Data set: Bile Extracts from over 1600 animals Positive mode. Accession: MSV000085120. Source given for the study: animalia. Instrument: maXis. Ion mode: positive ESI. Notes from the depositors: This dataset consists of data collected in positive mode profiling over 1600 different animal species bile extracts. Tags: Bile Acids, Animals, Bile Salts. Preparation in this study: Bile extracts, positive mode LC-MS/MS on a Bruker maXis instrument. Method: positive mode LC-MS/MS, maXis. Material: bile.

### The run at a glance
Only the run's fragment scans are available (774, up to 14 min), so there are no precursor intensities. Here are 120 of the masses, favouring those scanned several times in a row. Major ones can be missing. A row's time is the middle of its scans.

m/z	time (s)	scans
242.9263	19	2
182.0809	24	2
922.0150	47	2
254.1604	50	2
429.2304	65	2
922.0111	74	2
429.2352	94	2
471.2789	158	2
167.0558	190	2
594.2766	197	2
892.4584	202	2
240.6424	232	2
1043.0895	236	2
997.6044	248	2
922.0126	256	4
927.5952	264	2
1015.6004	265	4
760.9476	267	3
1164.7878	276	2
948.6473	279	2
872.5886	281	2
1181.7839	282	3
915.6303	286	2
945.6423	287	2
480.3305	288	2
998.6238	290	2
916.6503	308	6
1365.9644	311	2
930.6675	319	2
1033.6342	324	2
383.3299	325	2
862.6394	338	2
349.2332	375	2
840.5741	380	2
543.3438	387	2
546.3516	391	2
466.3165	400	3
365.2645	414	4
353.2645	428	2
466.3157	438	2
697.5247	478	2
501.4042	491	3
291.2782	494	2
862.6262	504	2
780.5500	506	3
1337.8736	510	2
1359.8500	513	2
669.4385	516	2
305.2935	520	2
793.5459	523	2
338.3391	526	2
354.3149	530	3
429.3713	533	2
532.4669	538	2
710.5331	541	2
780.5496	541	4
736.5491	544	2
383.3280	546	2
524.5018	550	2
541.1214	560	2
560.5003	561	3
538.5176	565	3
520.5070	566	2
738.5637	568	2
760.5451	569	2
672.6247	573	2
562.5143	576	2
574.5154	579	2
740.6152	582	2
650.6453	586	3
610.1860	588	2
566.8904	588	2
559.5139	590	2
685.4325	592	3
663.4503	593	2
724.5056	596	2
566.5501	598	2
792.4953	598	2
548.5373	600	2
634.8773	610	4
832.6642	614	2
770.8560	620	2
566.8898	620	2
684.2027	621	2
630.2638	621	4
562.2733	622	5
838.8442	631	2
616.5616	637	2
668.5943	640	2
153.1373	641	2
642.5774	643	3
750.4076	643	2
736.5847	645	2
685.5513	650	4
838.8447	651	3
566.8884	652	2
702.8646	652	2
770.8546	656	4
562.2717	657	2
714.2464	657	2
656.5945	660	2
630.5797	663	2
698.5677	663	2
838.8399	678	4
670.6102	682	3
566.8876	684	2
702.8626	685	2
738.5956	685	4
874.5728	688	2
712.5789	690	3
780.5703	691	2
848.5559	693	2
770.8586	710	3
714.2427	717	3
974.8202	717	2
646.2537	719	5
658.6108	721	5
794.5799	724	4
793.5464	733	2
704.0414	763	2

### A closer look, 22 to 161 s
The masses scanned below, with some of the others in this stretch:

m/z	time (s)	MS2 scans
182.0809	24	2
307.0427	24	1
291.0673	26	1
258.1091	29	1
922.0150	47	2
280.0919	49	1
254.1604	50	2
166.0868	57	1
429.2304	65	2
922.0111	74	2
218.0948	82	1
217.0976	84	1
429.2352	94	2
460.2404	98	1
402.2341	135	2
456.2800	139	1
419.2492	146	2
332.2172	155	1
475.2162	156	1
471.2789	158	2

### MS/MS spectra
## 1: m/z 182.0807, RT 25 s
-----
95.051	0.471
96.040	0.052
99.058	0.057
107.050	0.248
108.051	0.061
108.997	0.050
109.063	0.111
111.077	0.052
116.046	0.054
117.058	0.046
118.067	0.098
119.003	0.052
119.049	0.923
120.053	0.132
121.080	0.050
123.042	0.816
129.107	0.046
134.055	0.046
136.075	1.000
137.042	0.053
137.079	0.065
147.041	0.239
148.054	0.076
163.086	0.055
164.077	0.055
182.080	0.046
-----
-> Composition C9H12NO3+; not identified further. This scan alone may not settle the call.

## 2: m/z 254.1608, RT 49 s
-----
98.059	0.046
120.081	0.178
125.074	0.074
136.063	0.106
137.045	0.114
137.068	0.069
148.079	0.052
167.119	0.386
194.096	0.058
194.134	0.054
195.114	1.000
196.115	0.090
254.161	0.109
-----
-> Best ion formula, uncertain: C11H20N5O2+. This scan alone may not settle the call.

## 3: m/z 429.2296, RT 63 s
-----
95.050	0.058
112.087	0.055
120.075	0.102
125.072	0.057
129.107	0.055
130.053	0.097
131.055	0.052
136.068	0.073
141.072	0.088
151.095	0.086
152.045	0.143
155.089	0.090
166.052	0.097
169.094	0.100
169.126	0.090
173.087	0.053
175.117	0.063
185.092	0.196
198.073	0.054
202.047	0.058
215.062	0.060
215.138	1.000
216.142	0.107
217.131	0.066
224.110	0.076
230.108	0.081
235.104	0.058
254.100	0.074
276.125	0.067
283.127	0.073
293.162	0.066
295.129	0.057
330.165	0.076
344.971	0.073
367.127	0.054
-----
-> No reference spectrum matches. No formula scored well. Fragments with one fitting formula: 125.072 C6H9N2O+, 95.050 C6H7O+.

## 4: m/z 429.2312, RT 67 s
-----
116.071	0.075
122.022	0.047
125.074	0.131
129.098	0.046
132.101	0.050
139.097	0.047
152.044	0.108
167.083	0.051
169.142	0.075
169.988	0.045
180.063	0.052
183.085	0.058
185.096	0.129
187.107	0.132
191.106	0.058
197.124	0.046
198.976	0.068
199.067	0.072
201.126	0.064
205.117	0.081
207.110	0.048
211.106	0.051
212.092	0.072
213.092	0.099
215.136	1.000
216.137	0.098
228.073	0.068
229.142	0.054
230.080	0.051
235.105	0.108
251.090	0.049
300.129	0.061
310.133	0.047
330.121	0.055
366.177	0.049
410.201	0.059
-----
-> Best ion formula, uncertain: C19H33N4O7+. This scan alone may not settle the call. Much of the strong signal is not assigned to this ion.

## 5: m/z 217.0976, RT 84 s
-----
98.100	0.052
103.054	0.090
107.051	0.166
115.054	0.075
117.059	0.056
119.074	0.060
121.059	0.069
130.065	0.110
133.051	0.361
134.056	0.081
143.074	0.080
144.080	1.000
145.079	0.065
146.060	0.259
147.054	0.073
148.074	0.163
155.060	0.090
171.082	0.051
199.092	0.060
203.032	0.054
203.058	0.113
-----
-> C12H13N2O2+; most likely C12H12N2O2 as [M+H]+. No structure assigned.
Peaks:
- m/z 155.060 C10H7N2+
- m/z 148.074 C9H10NO+
- m/z 147.054 C8H7N2O+
- m/z 146.060 C9H8NO+
- m/z 144.080 C10H10N+
- m/z 130.065 C9H8N+
- m/z 115.054 C9H7+
- m/z 103.054 C8H7+

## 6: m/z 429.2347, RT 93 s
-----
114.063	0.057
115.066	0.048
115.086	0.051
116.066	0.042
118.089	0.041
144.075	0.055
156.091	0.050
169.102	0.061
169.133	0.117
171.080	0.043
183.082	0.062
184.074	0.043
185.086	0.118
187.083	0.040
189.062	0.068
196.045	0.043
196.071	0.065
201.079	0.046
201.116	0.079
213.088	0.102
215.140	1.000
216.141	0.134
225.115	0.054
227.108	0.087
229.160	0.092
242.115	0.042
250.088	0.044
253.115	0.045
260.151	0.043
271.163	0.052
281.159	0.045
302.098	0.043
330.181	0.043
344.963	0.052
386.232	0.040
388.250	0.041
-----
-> C19H33N4O7+; most likely C19H32N4O7 as [M+H]+. No structure assigned. Likely class: Polypeptides. This scan alone may not settle the call.
Ranked candidates for C19H32N4O7 [M+H]+:
- CC(C)C(N)C(=O)NC(CC(=O)O)C(=O)N1CCCC1C(=O)NC(C(=O)O)C(C)C (in silico), p=11%
- not listed, p=89%
Peaks:
- m/z 330.181 C18H24N3O3+
- m/z 302.098 C11H16N3O7+
- m/z 271.163 C8H23N4O6+
- m/z 253.115 C7H17N4O6+
- m/z 229.160 C16H21O+
- m/z 227.108 C15H15O2+
- m/z 215.140 C10H19N2O3+
- m/z 213.088 C9H13N2O4+
- m/z 196.071 C8H10N3O3+
- m/z 196.045 C5H10NO7+
- m/z 189.062 C5H9N4O4+
- m/z 187.083 C6H11N4O3+
- m/z 171.080 C12H11O+
- m/z 169.133 C9H17N2O+
- m/z 169.102 C13H13+
- m/z 115.086 C5H11N2O+

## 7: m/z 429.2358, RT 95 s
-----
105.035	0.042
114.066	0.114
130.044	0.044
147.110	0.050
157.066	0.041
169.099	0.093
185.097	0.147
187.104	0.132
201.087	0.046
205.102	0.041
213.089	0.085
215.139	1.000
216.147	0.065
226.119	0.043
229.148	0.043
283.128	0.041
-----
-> C19H33N4O7+; most likely C19H32N4O7 as [M+H]+. No structure assigned. This scan alone may not settle the call.
Ranked candidates for C19H32N4O7 [M+H]+:
- CC(C)C(N)C(=O)NC(CC(=O)O)C(=O)N1CCCC1C(=O)NC(C(=O)O)C(C)C (in silico), p=10%
- not listed, p=90%
Peaks:
- m/z 283.128 C13H19N2O5+
- m/z 226.119 C10H16N3O3+
- m/z 215.139 C10H19N2O3+
- m/z 205.102 C16H13+
- m/z 201.087 C8H13N2O4+
- m/z 185.097 C13H13O+
- m/z 114.066 C4H8N3O+

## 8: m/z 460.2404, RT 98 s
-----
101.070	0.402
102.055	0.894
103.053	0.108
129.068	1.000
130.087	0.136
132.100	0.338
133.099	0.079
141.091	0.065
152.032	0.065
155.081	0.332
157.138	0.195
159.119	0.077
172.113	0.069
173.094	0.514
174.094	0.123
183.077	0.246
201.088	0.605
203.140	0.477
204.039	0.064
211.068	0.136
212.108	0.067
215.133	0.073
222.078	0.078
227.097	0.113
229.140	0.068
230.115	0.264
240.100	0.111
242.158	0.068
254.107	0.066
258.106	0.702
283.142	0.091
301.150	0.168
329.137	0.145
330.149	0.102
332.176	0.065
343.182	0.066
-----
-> C19H34N5O8+; most likely C19H33N5O8 as [M+H]+. No structure assigned. Likely class: Carboxylic acids and derivatives.
Peaks:
- m/z 343.182 C11H27N4O8+
- m/z 332.176 C9H26N5O8+
- m/z 301.150 C12H21N4O5+
- m/z 258.106 C10H16N3O5+
- m/z 227.097 C5H15N4O6+
- m/z 222.078 C12H8N5+
- m/z 212.108 C14H14NO+
- m/z 204.039 C9H6N3O3+
- m/z 203.140 C9H19N2O3+
- m/z 201.088 C8H13N2O4+
- m/z 183.077 C8H11N2O3+
- m/z 172.113 C12H14N+
- m/z 155.081 C7H11N2O2+
- m/z 141.091 C8H13O2+
- m/z 130.087 C6H12NO2+
- m/z 103.053 C8H7+
- m/z 102.055 C4H8NO2+
- m/z 101.070 C4H9N2O+

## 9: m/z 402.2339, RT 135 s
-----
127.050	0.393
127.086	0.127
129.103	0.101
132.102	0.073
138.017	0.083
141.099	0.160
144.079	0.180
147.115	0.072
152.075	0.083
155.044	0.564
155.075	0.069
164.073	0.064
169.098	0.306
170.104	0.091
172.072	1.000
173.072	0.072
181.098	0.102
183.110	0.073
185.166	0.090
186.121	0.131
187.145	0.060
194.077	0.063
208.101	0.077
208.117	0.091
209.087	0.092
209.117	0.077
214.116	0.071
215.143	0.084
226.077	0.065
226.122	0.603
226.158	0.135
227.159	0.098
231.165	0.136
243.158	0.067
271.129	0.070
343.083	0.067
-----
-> Best ion formula, uncertain: C17H32N5O6+.
Peaks:
- m/z 271.129 C12H19N2O5+
- m/z 226.122 C15H16NO+
- m/z 209.117 C12H17O3+
- m/z 209.087 C5H13N4O5+
- m/z 194.077 C5H12N3O5+
- m/z 187.145 C9H19N2O2+
- m/z 185.166 C10H21N2O+
- m/z 183.110 C4H15N4O4+
- m/z 181.098 C9H13N2O2+
- m/z 172.072 C6H10N3O3+
- m/z 170.104 C6H12N5O+
- m/z 169.098 C8H13N2O2+
- m/z 132.102 C6H14NO2+
- m/z 129.103 C6H13N2O+
- m/z 127.086 C6H11N2O+
- m/z 127.050 C5H7N2O2+

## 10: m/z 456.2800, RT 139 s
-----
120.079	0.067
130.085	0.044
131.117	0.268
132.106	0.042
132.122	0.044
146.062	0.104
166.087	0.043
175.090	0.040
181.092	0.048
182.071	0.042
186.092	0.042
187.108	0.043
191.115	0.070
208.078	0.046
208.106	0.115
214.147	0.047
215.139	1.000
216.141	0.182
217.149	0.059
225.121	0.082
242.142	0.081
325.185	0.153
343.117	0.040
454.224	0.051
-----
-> Best ion formula, uncertain: C21H38N5O6+. The call may need more than this one scan.
Peaks:
- m/z 325.185 C15H25N4O4+
- m/z 215.139 C10H19N2O3+
- m/z 187.108 C8H15N2O3+
- m/z 186.092 C12H12NO+
- m/z 182.071 C11H8N3+
- m/z 181.092 C4H13N4O4+
- m/z 166.087 C9H12NO2+
- m/z 131.117 C6H15N2O+
- m/z 130.085 C6H12NO2+

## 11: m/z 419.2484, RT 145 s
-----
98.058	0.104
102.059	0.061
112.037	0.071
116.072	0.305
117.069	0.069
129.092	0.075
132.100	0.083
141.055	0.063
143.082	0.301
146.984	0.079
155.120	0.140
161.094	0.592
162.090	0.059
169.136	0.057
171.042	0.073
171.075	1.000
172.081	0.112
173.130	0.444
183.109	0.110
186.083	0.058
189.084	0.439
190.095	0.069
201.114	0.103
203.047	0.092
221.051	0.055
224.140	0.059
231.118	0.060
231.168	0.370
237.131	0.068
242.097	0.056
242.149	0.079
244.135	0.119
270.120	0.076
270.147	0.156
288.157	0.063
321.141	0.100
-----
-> [M+H]+ of C18H34N4O7; a weak lead is CC(C)CC(NC(=O)C(NC(=O)C(NC(=O)C(N)CO)C(C)O)C(C)C)C(=O)O or something close to it.
Ranked candidates for C18H34N4O7 [M+H]+:
- CC(C)CC(NC(=O)C(NC(=O)C(NC(=O)C(N)CO)C(C)O)C(C)C)C(=O)O, p=14%
- CCC(C)C(NC(=O)C(NC(=O)C(NC(=O)C(N)CO)C(C)O)C(C)C)C(=O)O (in silico), p=4%
- not listed, p=82%
Peaks:
- m/z 321.141 C11H21N4O7+
- m/z 242.149 C11H20N3O3+
- m/z 242.097 C6H16N3O7+
- m/z 221.051 C5H9N4O6+
- m/z 183.109 C4H15N4O4+
- m/z 173.130 C8H17N2O2+
- m/z 171.075 C7H11N2O3+
- m/z 143.082 C6H11N2O2+
- m/z 141.055 C7H9O3+
- m/z 129.092 C7H13O2+
- m/z 117.069 C9H9+

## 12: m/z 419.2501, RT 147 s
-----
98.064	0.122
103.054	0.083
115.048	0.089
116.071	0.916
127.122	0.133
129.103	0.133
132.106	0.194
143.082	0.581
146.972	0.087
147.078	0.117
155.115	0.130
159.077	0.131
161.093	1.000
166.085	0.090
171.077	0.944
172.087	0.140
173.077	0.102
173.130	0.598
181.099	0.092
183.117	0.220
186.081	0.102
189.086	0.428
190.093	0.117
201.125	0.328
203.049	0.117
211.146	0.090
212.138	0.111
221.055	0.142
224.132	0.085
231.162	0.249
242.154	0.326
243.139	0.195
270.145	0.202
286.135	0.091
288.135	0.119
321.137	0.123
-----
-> [M+H]+ of C18H34N4O7; a weak lead is CC(C)CC(NC(=O)C(NC(=O)C(NC(=O)C(N)CO)C(C)O)C(C)C)C(=O)O or something close to it. This scan alone may not settle the call.
Ranked candidates for C18H34N4O7 [M+H]+:
- CC(C)CC(NC(=O)C(NC(=O)C(NC(=O)C(N)CO)C(C)O)C(C)C)C(=O)O, p=18%
- CCC(C)C(NC(=O)C(NC(=O)C(NC(=O)C(N)CO)C(C)O)C(C)C)C(=O)O (in silico), p=3%
- not listed, p=79%
Peaks:
- m/z 288.135 C15H18N3O3+
- m/z 270.145 C12H20N3O4+
- m/z 243.139 C16H19O2+
- m/z 242.154 C16H20NO+
- m/z 221.055 C10H9N2O4+
- m/z 212.138 C10H18N3O2+
- m/z 211.146 C11H19N2O2+
- m/z 189.086 C7H13N2O4+
- m/z 183.117 C14H15+
- m/z 172.087 C10H10N3+
- m/z 171.077 C7H11N2O3+
- m/z 159.077 C6H11N2O3+
- m/z 143.082 C6H11N2O2+
- m/z 129.103 C6H13N2O+
- m/z 127.122 C7H15N2+
- m/z 116.071 C5H10NO2+
- m/z 103.054 C8H7+

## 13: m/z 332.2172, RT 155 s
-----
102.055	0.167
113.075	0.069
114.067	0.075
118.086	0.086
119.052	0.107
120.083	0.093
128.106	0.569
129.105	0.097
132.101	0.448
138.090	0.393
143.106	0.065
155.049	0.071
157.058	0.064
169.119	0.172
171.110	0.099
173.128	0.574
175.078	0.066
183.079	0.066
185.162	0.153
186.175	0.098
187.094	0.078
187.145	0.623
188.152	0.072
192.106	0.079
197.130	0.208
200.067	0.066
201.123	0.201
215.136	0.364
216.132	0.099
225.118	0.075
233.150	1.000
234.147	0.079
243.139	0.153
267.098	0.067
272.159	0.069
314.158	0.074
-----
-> Best ion formula, uncertain: C15H30N3O5+.
Ranked candidates for C15H29N3O5 [M+H]+:
- Val-Thr-Ile, CCC(C)C(NC(=O)C(NC(=O)C(N)C(C)C)C(C)O)C(=O)O, p=4%
- Thr-Val-Leu, CC(C)CC(NC(=O)C(NC(=O)C(N)C(C)O)C(C)C)C(=O)O, p=4%
- Val-Thr-Leu, CC(C)CC(NC(=O)C(NC(=O)C(N)C(C)C)C(C)O)C(=O)O, p=3%
- not listed, p=89%
Peaks:
- m/z 272.159 C12H22N3O4+
- m/z 234.147 C14H20NO2+
- m/z 233.150 C10H21N2O4+
- m/z 201.123 C9H17N2O3+
- m/z 187.145 C9H19N2O2+
- m/z 173.128 C8H17N2O2+
- m/z 155.049 C11H7O+
- m/z 143.106 C8H15O2+
- m/z 132.101 C6H14NO2+
- m/z 128.106 C7H14NO+
- m/z 118.086 C5H12NO2+
- m/z 114.067 C4H8N3O+
- m/z 102.055 C4H8NO2+

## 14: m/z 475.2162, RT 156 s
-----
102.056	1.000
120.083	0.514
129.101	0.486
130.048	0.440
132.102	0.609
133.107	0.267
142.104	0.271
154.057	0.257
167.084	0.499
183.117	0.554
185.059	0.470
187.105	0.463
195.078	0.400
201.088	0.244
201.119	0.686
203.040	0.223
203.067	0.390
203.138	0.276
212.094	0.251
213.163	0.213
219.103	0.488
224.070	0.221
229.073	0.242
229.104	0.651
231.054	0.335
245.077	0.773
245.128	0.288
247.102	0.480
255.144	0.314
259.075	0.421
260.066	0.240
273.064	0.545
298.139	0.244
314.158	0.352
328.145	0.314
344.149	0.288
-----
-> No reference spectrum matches. No formula scored well. Fragments with one fitting formula: 132.102 C6H14NO2+, 102.056 C4H8NO2+.

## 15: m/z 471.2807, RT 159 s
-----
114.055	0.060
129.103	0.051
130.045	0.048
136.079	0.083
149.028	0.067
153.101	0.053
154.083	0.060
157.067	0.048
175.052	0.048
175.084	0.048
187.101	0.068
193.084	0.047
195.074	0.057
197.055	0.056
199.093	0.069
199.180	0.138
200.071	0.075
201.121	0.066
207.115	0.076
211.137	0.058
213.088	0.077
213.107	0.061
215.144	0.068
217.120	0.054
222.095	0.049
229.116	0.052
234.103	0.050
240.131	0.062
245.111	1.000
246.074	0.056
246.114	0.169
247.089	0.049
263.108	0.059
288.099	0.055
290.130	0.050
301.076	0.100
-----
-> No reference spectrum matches. No formula scored well. Fragments with one fitting formula: 129.103 C6H13N2O+, 114.055 C5H8NO2+.

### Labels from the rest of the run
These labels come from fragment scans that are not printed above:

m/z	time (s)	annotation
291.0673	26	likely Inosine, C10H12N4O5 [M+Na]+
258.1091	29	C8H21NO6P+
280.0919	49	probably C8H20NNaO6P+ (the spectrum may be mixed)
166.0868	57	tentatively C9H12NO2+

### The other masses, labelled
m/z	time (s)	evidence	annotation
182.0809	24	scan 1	probably C9H12NO3+
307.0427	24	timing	probably [M+K]+ of the molecule that gives 291.0673 (likely Inosine)
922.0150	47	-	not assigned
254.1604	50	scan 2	tentatively C11H20N5O2+
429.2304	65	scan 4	tentatively C19H33N4O7+ (the spectrum may be mixed)
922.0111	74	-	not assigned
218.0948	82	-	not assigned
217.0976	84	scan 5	probably C12H12N2O2 [M+H]+
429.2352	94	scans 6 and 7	probably C19H32N4O7 [M+H]+
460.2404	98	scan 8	probably C19H33N5O8 [M+H]+
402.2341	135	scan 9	tentatively C17H32N5O6+
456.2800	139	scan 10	tentatively C21H38N5O6+
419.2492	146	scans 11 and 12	tentatively CC(C)CC(NC(=O)C(NC(=O)C(NC(=O)C(N)CO)C(C)O)C(C)C)C(=O)O or an isomer, C18H34N4O7 [M+H]+
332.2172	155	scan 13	tentatively C15H30N3O5+
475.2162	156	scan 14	not assigned
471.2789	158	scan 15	not assigned

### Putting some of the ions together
- At 26 s, 2 masses probably come from one molecule, likely Inosine (C10H12N4O5): 291.0673 [M+Na]+ and 307.0427 [M+K]+.